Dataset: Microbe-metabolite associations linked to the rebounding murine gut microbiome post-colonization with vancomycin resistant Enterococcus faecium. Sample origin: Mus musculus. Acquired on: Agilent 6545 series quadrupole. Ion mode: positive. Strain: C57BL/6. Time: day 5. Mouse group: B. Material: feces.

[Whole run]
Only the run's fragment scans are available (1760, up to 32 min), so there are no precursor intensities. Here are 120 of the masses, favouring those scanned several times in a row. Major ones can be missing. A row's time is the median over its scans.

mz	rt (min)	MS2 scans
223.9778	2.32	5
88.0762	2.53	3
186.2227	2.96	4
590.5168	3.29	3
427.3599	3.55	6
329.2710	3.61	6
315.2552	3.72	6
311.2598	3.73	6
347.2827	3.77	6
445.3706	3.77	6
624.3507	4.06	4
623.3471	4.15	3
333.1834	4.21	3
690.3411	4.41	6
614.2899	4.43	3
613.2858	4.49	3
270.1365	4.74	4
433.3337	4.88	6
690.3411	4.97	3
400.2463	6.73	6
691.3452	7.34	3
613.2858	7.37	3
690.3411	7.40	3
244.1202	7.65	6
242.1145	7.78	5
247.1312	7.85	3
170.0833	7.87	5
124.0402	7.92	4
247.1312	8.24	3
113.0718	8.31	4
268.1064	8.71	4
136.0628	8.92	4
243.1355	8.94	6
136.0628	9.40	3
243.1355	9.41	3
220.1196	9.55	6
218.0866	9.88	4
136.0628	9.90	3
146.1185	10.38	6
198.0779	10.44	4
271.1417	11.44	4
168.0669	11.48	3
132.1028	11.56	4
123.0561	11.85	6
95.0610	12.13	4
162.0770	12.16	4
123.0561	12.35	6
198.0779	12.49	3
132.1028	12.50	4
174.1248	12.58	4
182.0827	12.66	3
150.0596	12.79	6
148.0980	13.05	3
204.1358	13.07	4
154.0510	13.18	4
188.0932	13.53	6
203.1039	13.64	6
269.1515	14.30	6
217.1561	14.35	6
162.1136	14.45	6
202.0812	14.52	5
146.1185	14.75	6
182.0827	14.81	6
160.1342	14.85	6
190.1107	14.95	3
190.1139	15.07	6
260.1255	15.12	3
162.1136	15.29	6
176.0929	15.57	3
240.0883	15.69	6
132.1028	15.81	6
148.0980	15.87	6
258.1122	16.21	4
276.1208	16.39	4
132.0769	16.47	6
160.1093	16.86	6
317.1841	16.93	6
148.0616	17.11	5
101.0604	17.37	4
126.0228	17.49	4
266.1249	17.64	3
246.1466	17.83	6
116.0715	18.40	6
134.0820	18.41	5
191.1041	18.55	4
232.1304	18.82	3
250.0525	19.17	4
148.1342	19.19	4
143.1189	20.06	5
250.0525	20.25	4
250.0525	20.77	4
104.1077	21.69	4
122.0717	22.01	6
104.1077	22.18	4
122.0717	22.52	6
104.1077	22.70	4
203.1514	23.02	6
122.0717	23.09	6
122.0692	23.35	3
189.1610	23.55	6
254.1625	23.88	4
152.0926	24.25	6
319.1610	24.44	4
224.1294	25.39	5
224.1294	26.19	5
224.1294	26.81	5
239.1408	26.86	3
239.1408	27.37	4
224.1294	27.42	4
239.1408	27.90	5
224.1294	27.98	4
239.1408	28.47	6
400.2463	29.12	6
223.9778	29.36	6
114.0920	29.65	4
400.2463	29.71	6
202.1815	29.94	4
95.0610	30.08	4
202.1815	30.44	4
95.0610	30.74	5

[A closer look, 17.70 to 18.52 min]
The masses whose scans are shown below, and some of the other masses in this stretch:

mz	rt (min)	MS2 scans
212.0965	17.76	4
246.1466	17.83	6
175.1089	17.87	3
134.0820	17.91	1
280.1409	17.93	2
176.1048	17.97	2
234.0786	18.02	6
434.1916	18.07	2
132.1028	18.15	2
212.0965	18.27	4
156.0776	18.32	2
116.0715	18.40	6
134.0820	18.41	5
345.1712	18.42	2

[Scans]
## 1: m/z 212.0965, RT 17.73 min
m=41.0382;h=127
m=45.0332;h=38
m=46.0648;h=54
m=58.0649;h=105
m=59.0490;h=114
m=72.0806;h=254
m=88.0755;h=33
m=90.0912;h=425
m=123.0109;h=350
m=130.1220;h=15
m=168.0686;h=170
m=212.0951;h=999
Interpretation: Composition C7H18NO4S+; not identified further. Likely class: Organic sulfonic acids and derivatives.
Peaks:
  212.0951: C7H18NO4S+ (precursor)
  168.0686: C5H14NO3S+ (loss of C2H4O)
  123.0109: C3H7O3S+ (loss of C4H11NO)
  90.0912: C4H12NO+ (loss of C3H6O3S)
  88.0755: C4H10NO+ (loss of C3H8O3S)
  72.0806: C4H10N+ (loss of C3H8O4S)
  59.0490: C3H7O+ (loss of C4H11NO3S)
  58.0649: C3H8N+ (loss of C4H10O4S)
  46.0648: C2H8N+ (loss of C5H10O4S)
  45.0332: C2H5O+ (loss of C5H13NO3S)
  41.0382: C3H5+

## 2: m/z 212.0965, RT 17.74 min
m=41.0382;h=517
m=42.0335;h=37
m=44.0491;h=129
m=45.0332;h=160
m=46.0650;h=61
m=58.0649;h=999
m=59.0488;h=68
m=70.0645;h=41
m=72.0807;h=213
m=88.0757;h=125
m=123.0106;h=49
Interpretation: Likely C[N+](C)(CCO)CCCS(=O)(=O)[O-] (C7H18NO4S, [M]+). Likely class: Organic sulfonic acids and derivatives.
Peaks:
  123.0106: C3H7O3S+ (loss of C4H11NO)
  88.0757: C4H10NO+ (loss of C3H8O3S)
  72.0807: C4H10N+ (loss of C3H8O4S)
  70.0645: C4H8N+
  59.0488: C3H7O+ (loss of C4H11NO3S)
  58.0649: C3H8N+ dimethyliminium
  46.0650: C2H8N+ (loss of C5H10O4S)
  45.0332: C2H5O+ (loss of C5H13NO3S)
  44.0491: C2H6N+ (loss of C5H12O4S)
  41.0382: C3H5+
Ranked candidates for C7H17NO4S [M]+:
  C[N+](C)(CCO)CCCS(=O)(=O)[O-] (81%)
  other (19%)

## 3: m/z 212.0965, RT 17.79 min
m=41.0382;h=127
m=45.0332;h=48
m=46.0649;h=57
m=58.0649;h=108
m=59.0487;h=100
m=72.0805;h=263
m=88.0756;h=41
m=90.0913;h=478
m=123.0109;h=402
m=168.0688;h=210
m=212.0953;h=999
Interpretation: Composition C7H18NO4S+; not identified further. Likely class: Organic sulfonic acids and derivatives.
Peaks:
  212.0953: C7H18NO4S+ (precursor)
  168.0688: C5H14NO3S+ (loss of C2H4O)
  123.0109: C3H7O3S+ (loss of C4H11NO)
  90.0913: C4H12NO+ (loss of C3H6O3S)
  88.0756: C4H10NO+ (loss of C3H8O3S)
  72.0805: C4H10N+ (loss of C3H8O4S)
  59.0487: C3H7O+ (loss of C4H11NO3S)
  58.0649: C3H8N+ (loss of C4H10O4S)
  46.0649: C2H8N+ (loss of C5H10O4S)
  45.0332: C2H5O+ (loss of C5H13NO3S)
  41.0382: C3H5+

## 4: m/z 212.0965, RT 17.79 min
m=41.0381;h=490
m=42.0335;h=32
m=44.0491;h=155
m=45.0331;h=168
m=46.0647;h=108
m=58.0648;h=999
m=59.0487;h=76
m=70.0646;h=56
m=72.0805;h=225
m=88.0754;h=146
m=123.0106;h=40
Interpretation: Likely C[N+](C)(CCO)CCCS(=O)(=O)[O-] (C7H18NO4S, [M]+). Likely class: Organic sulfonic acids and derivatives.
Peaks:
  88.0754: C4H10NO+ (loss of C3H8O3S)
  72.0805: C4H10N+ (loss of C3H8O4S)
  70.0646: C4H8N+
  59.0487: C3H7O+ (loss of C4H11NO3S)
  58.0648: C3H8N+ dimethyliminium
  46.0647: C2H8N+ (loss of C5H10O4S)
  45.0331: C2H5O+ (loss of C5H13NO3S)
  44.0491: C2H6N+ (loss of C5H12O4S)
  41.0381: C3H5+
Ranked candidates for C7H17NO4S [M]+:
  C[N+](C)(CCO)CCCS(=O)(=O)[O-] (81%)
  other (19%)

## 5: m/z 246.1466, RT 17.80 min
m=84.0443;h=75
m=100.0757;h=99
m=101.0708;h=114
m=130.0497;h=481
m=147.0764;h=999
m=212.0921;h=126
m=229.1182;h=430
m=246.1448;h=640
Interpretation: Ion C10H20N3O4+, likely [M+H]+ of C10H19N3O4; structure open.
Peaks:
  246.1448: C10H20N3O4+ (precursor)
  229.1182: C10H17N2O4+ (loss of NH3)
  147.0764: C5H11N2O3+ (loss of C5H9NO)
  130.0497: C5H8NO3+ (loss of C5H12N2O)
  101.0708: C4H9N2O+ (loss of C6H11NO3)
  100.0757: C5H10NO+ (loss of C5H10N2O3)
  84.0443: C4H6NO+ (loss of C6H14N2O3)
Ranked candidates for C10H19N3O4 [M+H]+:
  5-amino-2-(5-aminopentanoylamino)-5-oxopentanoic acid, NCCCCC(=O)NC(CCC(N)=O)C(=O)O (in silico) (17%)
  5-amino-2-(4-aminopentanoylamino)-5-oxopentanoic acid, CC(N)CCC(=O)NC(CCC(N)=O)C(=O)O (in silico) (5%)
  other (78%)

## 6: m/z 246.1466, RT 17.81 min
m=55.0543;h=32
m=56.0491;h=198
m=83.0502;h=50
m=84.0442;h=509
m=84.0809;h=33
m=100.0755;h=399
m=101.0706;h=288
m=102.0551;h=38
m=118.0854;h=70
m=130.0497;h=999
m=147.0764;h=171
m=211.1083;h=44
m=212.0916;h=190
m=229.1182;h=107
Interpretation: Ion C10H20N3O4+, likely [M+H]+ of C10H19N3O4; structure open. Likely class: Carboxylic acids and derivatives.
Peaks:
  229.1182: C10H17N2O4+ (loss of NH3)
  147.0764: C5H11N2O3+ (loss of C5H9NO)
  130.0497: C5H8NO3+ (loss of C5H12N2O)
  118.0854: C5H12NO2+ (loss of C5H8N2O2)
  101.0706: C4H9N2O+ (loss of C6H11NO3)
  100.0755: C5H10NO+ (loss of C5H10N2O3)
  84.0442: C4H6NO+ (loss of C6H14N2O3)
  56.0491: C3H6N+ (loss of C7H14N2O4)
Ranked candidates for C10H19N3O4 [M+H]+:
  5-amino-2-(5-aminopentanoylamino)-5-oxopentanoic acid, NCCCCC(=O)NC(CCC(N)=O)C(=O)O (in silico) (17%)
  5-amino-2-(4-aminopentanoylamino)-5-oxopentanoic acid, CC(N)CCC(=O)NC(CCC(N)=O)C(=O)O (in silico) (5%)
  other (78%)

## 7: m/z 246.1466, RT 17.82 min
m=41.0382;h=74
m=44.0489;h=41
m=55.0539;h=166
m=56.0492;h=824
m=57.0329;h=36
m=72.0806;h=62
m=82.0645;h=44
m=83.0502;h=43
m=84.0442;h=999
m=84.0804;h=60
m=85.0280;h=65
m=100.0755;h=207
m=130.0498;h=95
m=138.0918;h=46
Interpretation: Ion C10H20N3O4+, likely [M+H]+ of C10H19N3O4; structure open.
Peaks:
  138.0918: C8H12NO+ (loss of C2H8N2O3)
  130.0498: C5H8NO3+ (loss of C5H12N2O)
  100.0755: C5H10NO+ (loss of C5H10N2O3)
  85.0280: C4H5O2+ (loss of C6H15N3O2)
  84.0804: C5H10N+ (loss of C5H10N2O4)
  84.0442: C4H6NO+ (loss of C6H14N2O3)
  82.0645: C5H8N+ (loss of C5H12N2O4)
  72.0806: C4H10N+ (loss of C6H10N2O4)
  56.0492: C3H6N+ (loss of C7H14N2O4)
  55.0539: C4H7+ (loss of C6H13N3O4)
  44.0489: C2H6N+
  41.0382: C3H5+
Ranked candidates for C10H19N3O4 [M+H]+:
  5-amino-2-(5-aminopentanoylamino)-5-oxopentanoic acid, NCCCCC(=O)NC(CCC(N)=O)C(=O)O (in silico) (20%)
  other (80%)

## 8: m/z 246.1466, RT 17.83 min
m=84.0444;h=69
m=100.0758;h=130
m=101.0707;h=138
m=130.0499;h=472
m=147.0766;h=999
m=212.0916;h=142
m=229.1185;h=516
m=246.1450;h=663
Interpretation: Ion C10H20N3O4+, likely [M+H]+ of C10H19N3O4; structure open. Likely class: Carboxylic acids and derivatives.
Peaks:
  246.1450: C10H20N3O4+ (precursor)
  229.1185: C10H17N2O4+ (loss of NH3)
  147.0766: C5H11N2O3+ (loss of C5H9NO)
  130.0499: C5H8NO3+ (loss of C5H12N2O)
  101.0707: C4H9N2O+ (loss of C6H11NO3)
  100.0758: C5H10NO+ (loss of C5H10N2O3)
  84.0444: C4H6NO+ (loss of C6H14N2O3)
Ranked candidates for C10H19N3O4 [M+H]+:
  5-amino-2-(5-aminopentanoylamino)-5-oxopentanoic acid, NCCCCC(=O)NC(CCC(N)=O)C(=O)O (in silico) (17%)
  5-amino-2-(4-aminopentanoylamino)-5-oxopentanoic acid, CC(N)CCC(=O)NC(CCC(N)=O)C(=O)O (in silico) (5%)
  other (78%)

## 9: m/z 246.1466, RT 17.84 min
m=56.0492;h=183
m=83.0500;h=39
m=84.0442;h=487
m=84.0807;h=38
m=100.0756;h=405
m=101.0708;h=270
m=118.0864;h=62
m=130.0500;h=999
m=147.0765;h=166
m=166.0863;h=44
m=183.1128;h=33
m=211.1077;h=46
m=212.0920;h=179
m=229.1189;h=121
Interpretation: Ion C10H20N3O4+, likely [M+H]+ of C10H19N3O4; structure open. Likely class: Carboxylic acids and derivatives.
Peaks:
  211.1077: C10H15N2O3+ (loss of H2O + NH3)
  166.0863: C9H12NO2+
  147.0765: C5H11N2O3+ (loss of C5H9NO)
  130.0500: C5H8NO3+ (loss of C5H12N2O)
  118.0864: C5H12NO2+ (loss of C5H8N2O2)
  101.0708: C4H9N2O+ (loss of C6H11NO3)
  100.0756: C5H10NO+ (loss of C5H10N2O3)
  84.0442: C4H6NO+ (loss of C6H14N2O3)
  56.0492: C3H6N+ (loss of C7H14N2O4)
Ranked candidates for C10H19N3O4 [M+H]+:
  5-amino-2-(5-aminopentanoylamino)-5-oxopentanoic acid, NCCCCC(=O)NC(CCC(N)=O)C(=O)O (in silico) (17%)
  5-amino-2-(4-aminopentanoylamino)-5-oxopentanoic acid, CC(N)CCC(=O)NC(CCC(N)=O)C(=O)O (in silico) (5%)
  other (78%)

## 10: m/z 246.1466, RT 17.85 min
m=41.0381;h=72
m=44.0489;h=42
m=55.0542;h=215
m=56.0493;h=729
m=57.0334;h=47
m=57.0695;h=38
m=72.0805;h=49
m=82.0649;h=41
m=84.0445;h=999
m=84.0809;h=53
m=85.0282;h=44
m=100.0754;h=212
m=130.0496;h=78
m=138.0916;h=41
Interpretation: Ion C10H20N3O4+, likely [M+H]+ of C10H19N3O4; structure open.
Peaks:
  138.0916: C8H12NO+ (loss of C2H8N2O3)
  130.0496: C5H8NO3+ (loss of C5H12N2O)
  100.0754: C5H10NO+ (loss of C5H10N2O3)
  85.0282: C4H5O2+ (loss of C6H15N3O2)
  84.0809: C5H10N+ (loss of C5H10N2O4)
  84.0445: C4H6NO+ (loss of C6H14N2O3)
  82.0649: C5H8N+ (loss of C5H12N2O4)
  72.0805: C4H10N+ (loss of C6H10N2O4)
  57.0334: C3H5O+ (loss of C7H15N3O3)
  56.0493: C3H6N+ (loss of C7H14N2O4)
  55.0542: C4H7+ (loss of C6H13N3O4)
  44.0489: C2H6N+
  41.0381: C3H5+
Ranked candidates for C10H19N3O4 [M+H]+:
  5-amino-2-(5-aminopentanoylamino)-5-oxopentanoic acid, NCCCCC(=O)NC(CCC(N)=O)C(=O)O (in silico) (20%)
  other (80%)

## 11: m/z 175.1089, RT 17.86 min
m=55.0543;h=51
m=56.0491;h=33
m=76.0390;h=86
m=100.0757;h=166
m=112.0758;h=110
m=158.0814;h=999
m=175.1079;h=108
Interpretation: Ion C7H15N2O3+, likely [M+H]+ of C7H14N2O3; structure open. Likely class: Carboxylic acids and derivatives.
Peaks:
  175.1079: C7H15N2O3+ (precursor)
  158.0814: C7H12NO3+ (loss of NH3)
  112.0758: C6H10NO+ (loss of CH5NO2)
  100.0757: C5H10NO+ (loss of C2H5NO2)
  76.0390: C2H6NO2+ (loss of C5H9NO)
  55.0543: C4H7+ (loss of C3H8N2O3)
Ranked candidates for C7H14N2O3 [M+H]+:
  2-(5-aminopentanoylamino)acetic acid, NCCCCC(=O)NCC(=O)O (in silico) (22%)
  other (78%)

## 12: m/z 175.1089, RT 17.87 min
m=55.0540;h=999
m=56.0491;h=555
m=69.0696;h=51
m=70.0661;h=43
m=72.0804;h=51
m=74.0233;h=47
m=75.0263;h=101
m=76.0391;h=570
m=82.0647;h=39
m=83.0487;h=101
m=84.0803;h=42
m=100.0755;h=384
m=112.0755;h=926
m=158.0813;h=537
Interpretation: Ion C7H15N2O3+, likely [M+H]+ of C7H14N2O3; structure open. Likely class: Carboxylic acids and derivatives.
Peaks:
  158.0813: C7H12NO3+ (loss of NH3)
  112.0755: C6H10NO+ (loss of CH5NO2)
  100.0755: C5H10NO+ (loss of C2H5NO2)
  84.0803: C5H10N+ (loss of C2H5NO3)
  83.0487: C5H7O+ (loss of C2H8N2O2)
  76.0391: C2H6NO2+ (loss of C5H9NO)
  74.0233: C2H4NO2+ (loss of C5H11NO)
  72.0804: C4H10N+ (loss of C3H5NO3)
  69.0696: C5H9+ (loss of C2H6N2O3)
  56.0491: C3H6N+ (loss of C4H9NO3)
  55.0540: C4H7+ (loss of C3H8N2O3)
Ranked candidates for C7H14N2O3 [M+H]+:
  2-(5-aminopentanoylamino)acetic acid, NCCCCC(=O)NCC(=O)O (in silico) (22%)
  other (78%)

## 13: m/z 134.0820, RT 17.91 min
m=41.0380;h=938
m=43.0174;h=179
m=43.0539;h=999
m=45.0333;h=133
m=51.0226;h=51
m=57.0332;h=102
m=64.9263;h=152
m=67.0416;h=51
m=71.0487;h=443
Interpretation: Composition C5H12NO3+; not identified further.
Peaks:
  71.0487: C4H7O+ (loss of CH5NO2)
  57.0332: C3H5O+ (loss of C2H7NO2)
  51.0226: C4H3+
  45.0333: C2H5O+ (loss of C3H7NO2)
  43.0539: C3H7+ (loss of C2H5NO3)
  43.0174: C2H3O+ (loss of C3H9NO2)
  41.0380: C3H5+ (loss of C2H7NO3)

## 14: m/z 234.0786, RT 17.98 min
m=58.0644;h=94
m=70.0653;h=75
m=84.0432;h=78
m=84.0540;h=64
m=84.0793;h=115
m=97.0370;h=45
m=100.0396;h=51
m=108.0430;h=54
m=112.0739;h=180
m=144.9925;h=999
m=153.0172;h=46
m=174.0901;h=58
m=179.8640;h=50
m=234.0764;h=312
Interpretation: Ion C7H17NNaO4S+, likely [M+Na]+ of C7H17NO4S; structure open. Likely class: Organic sulfonic acids and derivatives. A better scan would help confirm this.
Peaks:
  234.0764: C7H17NNaO4S+ (precursor)
  144.9925: C3H6NaO3S+ (loss of C4H11NO)
  112.0739: C4H11NNaO+ (loss of C3H6O3S)
  100.0396: C4H6NO2+
  70.0653: C4H8N+
  58.0644: C3H8N+ (loss of C4H9NaO4S)
Ranked candidates for C7H17NO4S [M+Na]+:
  C[N+](C)(CCO)CCCS(=O)(=O)[O-] (48%)
  other (52%)

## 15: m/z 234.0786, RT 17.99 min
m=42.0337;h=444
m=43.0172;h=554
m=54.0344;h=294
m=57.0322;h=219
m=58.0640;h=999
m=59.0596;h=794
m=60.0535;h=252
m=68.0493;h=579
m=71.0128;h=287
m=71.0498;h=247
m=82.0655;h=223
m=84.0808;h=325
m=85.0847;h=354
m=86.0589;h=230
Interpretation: Ion C7H17NNaO4S+, likely [M+Na]+ of C7H17NO4S; structure open. Likely class: Organic sulfonic acids and derivatives. A better scan would help confirm this.
Peaks:
  86.0589: C4H8NO+
  84.0808: C5H10N+
  82.0655: C5H8N+
  71.0498: C4H7O+
  71.0128: C3H3O2+
  68.0493: C4H6N+
  54.0344: C3H4N+
  43.0172: C2H3O+
  42.0337: C2H4N+
Ranked candidates for C7H17NO4S [M+Na]+:
  C[N+](C)(CCO)CCCS(=O)(=O)[O-] (48%)
  other (52%)

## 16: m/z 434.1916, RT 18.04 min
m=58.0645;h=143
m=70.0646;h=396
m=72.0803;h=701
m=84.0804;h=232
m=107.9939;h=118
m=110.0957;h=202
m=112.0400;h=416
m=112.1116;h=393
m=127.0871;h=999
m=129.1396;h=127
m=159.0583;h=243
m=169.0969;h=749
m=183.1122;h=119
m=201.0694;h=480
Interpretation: Ion C17H32N5O4S2+, likely [M+H]+ of C17H31N5O4S2; structure open.
Peaks:
  183.1122: C9H15N2O2+
  169.0969: C8H13N2O2+
  159.0583: C6H11N2OS+
  127.0871: C6H11N2O+
  112.1116: C7H14N+
  112.0400: C5H6NO2+
  110.0957: C7H12N+
  107.9939: C2H6NS2+
  84.0804: C5H10N+
  72.0803: C4H10N+
  70.0646: C4H8N+
  58.0645: C3H8N+

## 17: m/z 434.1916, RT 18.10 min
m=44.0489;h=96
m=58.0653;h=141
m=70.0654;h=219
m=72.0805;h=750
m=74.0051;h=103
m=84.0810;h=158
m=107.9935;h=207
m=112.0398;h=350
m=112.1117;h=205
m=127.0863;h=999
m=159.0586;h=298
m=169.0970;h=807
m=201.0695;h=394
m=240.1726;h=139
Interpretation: Ion C17H32N5O4S2+, likely [M+H]+ of C17H31N5O4S2; structure open.
Peaks:
  169.0970: C8H13N2O2+
  159.0586: C6H11N2OS+
  127.0863: C6H11N2O+
  112.1117: C7H14N+
  112.0398: C5H6NO2+
  107.9935: C2H6NS2+
  84.0810: C5H10N+
  74.0051: C2H4NS+
  72.0805: C4H10N+
  70.0654: C4H8N+
  58.0653: C3H8N+
  44.0489: C2H6N+

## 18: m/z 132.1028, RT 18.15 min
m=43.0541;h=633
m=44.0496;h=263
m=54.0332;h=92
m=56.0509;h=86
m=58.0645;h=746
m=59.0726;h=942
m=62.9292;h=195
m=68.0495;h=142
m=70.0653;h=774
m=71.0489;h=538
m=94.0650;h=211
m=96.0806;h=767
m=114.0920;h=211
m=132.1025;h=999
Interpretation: Composition C6H14NO2+; not identified further.
Peaks:
  132.1025: C6H14NO2+ (precursor)
  114.0920: C6H12NO+ (loss of H2O)
  96.0806: C6H10N+ (loss of 2 H2O)
  71.0489: C4H7O+ (loss of C2H7NO)
  70.0653: C4H8N+ (loss of C2H6O2)
  68.0495: C4H6N+
  58.0645: C3H8N+ (loss of C3H6O2)
  54.0332: C3H4N+
  44.0496: C2H6N+ (loss of C4H8O2)
  43.0541: C3H7+ (loss of C3H7NO2)

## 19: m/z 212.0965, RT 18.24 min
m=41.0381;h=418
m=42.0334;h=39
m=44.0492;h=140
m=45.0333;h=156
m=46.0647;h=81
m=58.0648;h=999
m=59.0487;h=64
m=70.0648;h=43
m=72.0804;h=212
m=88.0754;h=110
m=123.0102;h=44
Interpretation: Likely C[N+](C)(CCO)CCCS(=O)(=O)[O-] (C7H18NO4S, [M]+). Likely class: Organic sulfonic acids and derivatives.
Peaks:
  123.0102: C3H7O3S+ (loss of C4H11NO)
  88.0754: C4H10NO+ (loss of C3H8O3S)
  72.0804: C4H10N+ (loss of C3H8O4S)
  70.0648: C4H8N+
  59.0487: C3H7O+ (loss of C4H11NO3S)
  58.0648: C3H8N+ dimethyliminium
  46.0647: C2H8N+ (loss of C5H10O4S)
  45.0333: C2H5O+ (loss of C5H13NO3S)
  44.0492: C2H6N+ (loss of C5H12O4S)
  41.0381: C3H5+
Ranked candidates for C7H17NO4S [M]+:
  C[N+](C)(CCO)CCCS(=O)(=O)[O-] (81%)
  other (19%)

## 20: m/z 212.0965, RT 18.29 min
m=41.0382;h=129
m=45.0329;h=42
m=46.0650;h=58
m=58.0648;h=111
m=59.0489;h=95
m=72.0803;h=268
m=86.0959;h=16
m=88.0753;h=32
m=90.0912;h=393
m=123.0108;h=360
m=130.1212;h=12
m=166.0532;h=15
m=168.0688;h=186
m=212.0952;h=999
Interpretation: Composition C7H18NO4S+; not identified further. Likely class: Organic sulfonic acids and derivatives.
Peaks:
  212.0952: C7H18NO4S+ (precursor)
  168.0688: C5H14NO3S+ (loss of C2H4O)
  123.0108: C3H7O3S+ (loss of C4H11NO)
  90.0912: C4H12NO+ (loss of C3H6O3S)
  88.0753: C4H10NO+ (loss of C3H8O3S)
  86.0959: C5H12N+ (loss of C2H6O4S)
  72.0803: C4H10N+ (loss of C3H8O4S)
  59.0489: C3H7O+ (loss of C4H11NO3S)
  58.0648: C3H8N+ (loss of C4H10O4S)
  46.0650: C2H8N+ (loss of C5H10O4S)
  45.0329: C2H5O+ (loss of C5H13NO3S)
  41.0382: C3H5+

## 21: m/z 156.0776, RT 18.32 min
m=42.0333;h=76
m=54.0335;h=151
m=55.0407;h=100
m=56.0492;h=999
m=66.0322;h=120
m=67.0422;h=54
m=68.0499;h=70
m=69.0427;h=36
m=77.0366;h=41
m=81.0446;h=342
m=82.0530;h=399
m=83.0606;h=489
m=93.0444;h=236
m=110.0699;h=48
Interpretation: Level 2: histidine | C6H9N3O2 | [M+H]+ | NC(Cc1c[nH]cn1)C(=O)O.
Peaks:
  93.0444: C5H5N2+ (loss of CH5NO2)
  83.0606: C4H7N2+ (*Cc1c[nH]cn1)
  81.0446: C4H5N2+ (*Cc1c[nH]cn1)
  68.0499: C4H6N+ (loss of C2H4N2O2)
  56.0492: C3H6N+ (loss of C3H4N2O2)
  54.0335: C3H4N+ (loss of C3H6N2O2)

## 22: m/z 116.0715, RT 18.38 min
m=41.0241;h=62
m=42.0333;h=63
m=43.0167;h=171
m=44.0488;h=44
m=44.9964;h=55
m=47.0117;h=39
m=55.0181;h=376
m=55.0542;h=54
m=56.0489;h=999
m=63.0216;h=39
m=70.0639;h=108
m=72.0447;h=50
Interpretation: Ion C5H10NO2+, likely [M+H]+ of C5H9NO2; structure open.
Peaks:
  72.0447: C3H6NO+ (loss of C2H4O)
  56.0489: C3H6N+ (loss of C2H4O2)
  55.0542: C4H7+ (loss of CH3NO2)
  55.0181: C3H3O+ (loss of C2H7NO)
  44.9964: CHO2+ (loss of C4H9N)
  44.0488: C2H6N+ (loss of C3H4O2)
  42.0333: C2H4N+ (loss of C3H6O2)
Ranked candidates for C5H9NO2 [M+H]+:
  5-(aminomethyl)oxolan-2-one, NCC1CCC(=O)O1 (5%)
  6-aminooxan-2-one, NC1CCCC(=O)O1 (5%)
  other (90%)

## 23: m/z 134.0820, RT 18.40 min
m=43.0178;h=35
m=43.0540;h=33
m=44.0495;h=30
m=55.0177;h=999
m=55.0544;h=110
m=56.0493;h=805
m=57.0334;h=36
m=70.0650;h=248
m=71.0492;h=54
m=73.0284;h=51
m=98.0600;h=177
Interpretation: [M+H]+ of C5H11NO3; best candidate, uncertain: 5-amino-4-hydroxypentanoic acid, NCC(O)CCC(=O)O.
Peaks:
  98.0600: C5H8NO+ (loss of 2 H2O)
  73.0284: C3H5O2+ (loss of C2H7NO)
  71.0492: C4H7O+ (loss of CH5NO2)
  70.0650: C4H8N+ (loss of CH2O2 + H2O)
  56.0493: C3H6N+ (loss of C2H6O3)
  55.0544: C4H7+ (loss of CH5NO3)
  55.0177: C3H3O+
Ranked candidates for C5H11NO3 [M+H]+:
  5-amino-4-hydroxypentanoic acid, NCC(O)CCC(=O)O (52%)
  5-amino-5-hydroxypentanoic acid, NC(O)CCCC(=O)O (21%)
  4-amino-4-hydroxy-3-methylbutanoic acid, CC(CC(=O)O)C(N)O (4%)
  other (23%)

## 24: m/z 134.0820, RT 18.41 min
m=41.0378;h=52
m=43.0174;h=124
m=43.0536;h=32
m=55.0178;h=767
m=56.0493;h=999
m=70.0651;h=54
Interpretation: [M+H]+ of C5H11NO3; best candidate, uncertain: 5-amino-4-hydroxypentanoic acid, NCC(O)CCC(=O)O. Likely class: Carboxylic acids and derivatives.
Peaks:
  70.0651: C4H8N+ (loss of CH2O2 + H2O)
  56.0493: C3H6N+ (loss of C2H6O3)
  55.0178: C3H3O+
  43.0174: C2H3O+ (loss of C3H9NO2)
  41.0378: C3H5+ (loss of C2H7NO3)
Ranked candidates for C5H11NO3 [M+H]+:
  5-amino-4-hydroxypentanoic acid, NCC(O)CCC(=O)O (51%)
  5-amino-5-hydroxypentanoic acid, NC(O)CCCC(=O)O (21%)
  4-amino-4-hydroxy-3-methylbutanoic acid, CC(CC(=O)O)C(N)O (4%)
  other (24%)

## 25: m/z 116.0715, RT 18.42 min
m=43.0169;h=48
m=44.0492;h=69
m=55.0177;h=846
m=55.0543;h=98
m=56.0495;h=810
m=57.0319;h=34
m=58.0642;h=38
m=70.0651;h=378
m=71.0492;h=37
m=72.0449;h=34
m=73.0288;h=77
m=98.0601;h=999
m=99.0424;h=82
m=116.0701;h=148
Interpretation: Appears at about the same time as scan 23, and together they fit one molecule, C5H11NO3, as [M+H]+ there and [M+H-H2O]+ here. The ion is then C5H10NO2+.
Peaks:
  116.0701: C5H10NO2+ (precursor)
  98.0601: C5H8NO+ (loss of H2O)
  73.0288: C3H5O2+ (loss of C2H5N)
  70.0651: C4H8N+ (loss of CH2O2)
  56.0495: C3H6N+ (loss of C2H4O2)
  55.0543: C4H7+ (loss of CH3NO2)
  55.0177: C3H3O+ (loss of C2H7NO)
  44.0492: C2H6N+ (loss of C3H4O2)
  43.0169: C2H3O+ (loss of C3H7NO)

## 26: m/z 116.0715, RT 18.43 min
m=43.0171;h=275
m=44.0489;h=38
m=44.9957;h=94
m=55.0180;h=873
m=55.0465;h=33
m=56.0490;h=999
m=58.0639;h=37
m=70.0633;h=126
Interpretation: Elutes with scan 23, and together they fit one molecule, C5H11NO3, as [M+H]+ there and [M+H-H2O]+ here. That would make the ion C5H10NO2+.
Peaks:
  56.0490: C3H6N+ (loss of C2H4O2)
  55.0180: C3H3O+ (loss of C2H7NO)
  43.0171: C2H3O+ (loss of C3H7NO)
Ranked candidates for C5H9NO2 [M+H]+:
  5-(aminomethyl)oxolan-2-one, NCC1CCC(=O)O1 (5%)
  6-aminooxan-2-one, NC1CCCC(=O)O1 (5%)
  other (90%)

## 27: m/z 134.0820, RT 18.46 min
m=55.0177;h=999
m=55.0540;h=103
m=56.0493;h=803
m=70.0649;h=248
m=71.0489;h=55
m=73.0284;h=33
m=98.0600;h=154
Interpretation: [M+H]+ of C5H11NO3; best candidate, uncertain: 5-amino-4-hydroxypentanoic acid, NCC(O)CCC(=O)O.
Peaks:
  98.0600: C5H8NO+ (loss of 2 H2O)
  71.0489: C4H7O+ (loss of CH5NO2)
  70.0649: C4H8N+ (loss of CH2O2 + H2O)
  56.0493: C3H6N+ (loss of C2H6O3)
  55.0540: C4H7+ (loss of CH5NO3)
  55.0177: C3H3O+
Ranked candidates for C5H11NO3 [M+H]+:
  5-amino-4-hydroxypentanoic acid, NCC(O)CCC(=O)O (52%)
  5-amino-5-hydroxypentanoic acid, NC(O)CCCC(=O)O (21%)
  4-amino-4-hydroxy-3-methylbutanoic acid, CC(CC(=O)O)C(N)O (4%)
  other (23%)

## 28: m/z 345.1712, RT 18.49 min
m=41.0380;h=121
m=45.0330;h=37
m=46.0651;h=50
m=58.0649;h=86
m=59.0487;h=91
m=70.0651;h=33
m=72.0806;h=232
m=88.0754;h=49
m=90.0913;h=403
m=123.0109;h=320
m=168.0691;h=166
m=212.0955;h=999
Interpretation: Small ions: 90.0913 C4H12NO+, 72.0806 C4H10N+, 59.0487 C3H7O+, 58.0649 C3H8N+, 46.0651 C2H8N+.

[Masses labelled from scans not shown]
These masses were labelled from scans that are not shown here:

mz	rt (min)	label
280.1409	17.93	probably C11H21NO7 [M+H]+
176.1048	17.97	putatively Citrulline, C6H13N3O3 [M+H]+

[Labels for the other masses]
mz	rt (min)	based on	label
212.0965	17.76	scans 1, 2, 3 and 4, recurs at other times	likely C[N+](C)(CCO)CCCS(=O)(=O)[O-], C7H18NO4S [M]+, usually a lab contaminant (perhaps background, or a peak's tail)
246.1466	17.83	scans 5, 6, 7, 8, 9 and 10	probably C10H19N3O4 [M+H]+
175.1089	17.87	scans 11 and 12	probably C7H14N2O3 [M+H]+
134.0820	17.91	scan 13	C5H12NO3+
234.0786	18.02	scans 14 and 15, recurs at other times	probably C7H17NO4S [M+Na]+ (perhaps background, or a peak's tail)
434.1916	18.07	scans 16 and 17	probably C17H31N5O4S2 [M+H]+
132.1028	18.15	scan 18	C6H14NO2+
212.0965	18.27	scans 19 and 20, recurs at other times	likely C[N+](C)(CCO)CCCS(=O)(=O)[O-], C7H18NO4S [M]+, usually a lab contaminant (perhaps background, or a peak's tail)
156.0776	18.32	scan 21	putatively histidine, C6H9N3O2 [M+H]+
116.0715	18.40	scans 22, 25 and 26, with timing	probably [M+H-H2O]+ of the molecule that gives 134.0820 (tentatively 5-amino-4-hydroxypentanoic acid)
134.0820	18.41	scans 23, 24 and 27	tentatively 5-amino-4-hydroxypentanoic acid, C5H11NO3 [M+H]+
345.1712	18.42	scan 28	unknown

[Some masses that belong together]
- At 18.41 min, 2 masses probably come from one molecule, tentatively 5-amino-4-hydroxypentanoic acid (C5H11NO3): 134.0820 [M+H]+ and 116.0715 [M+H-H2O]+.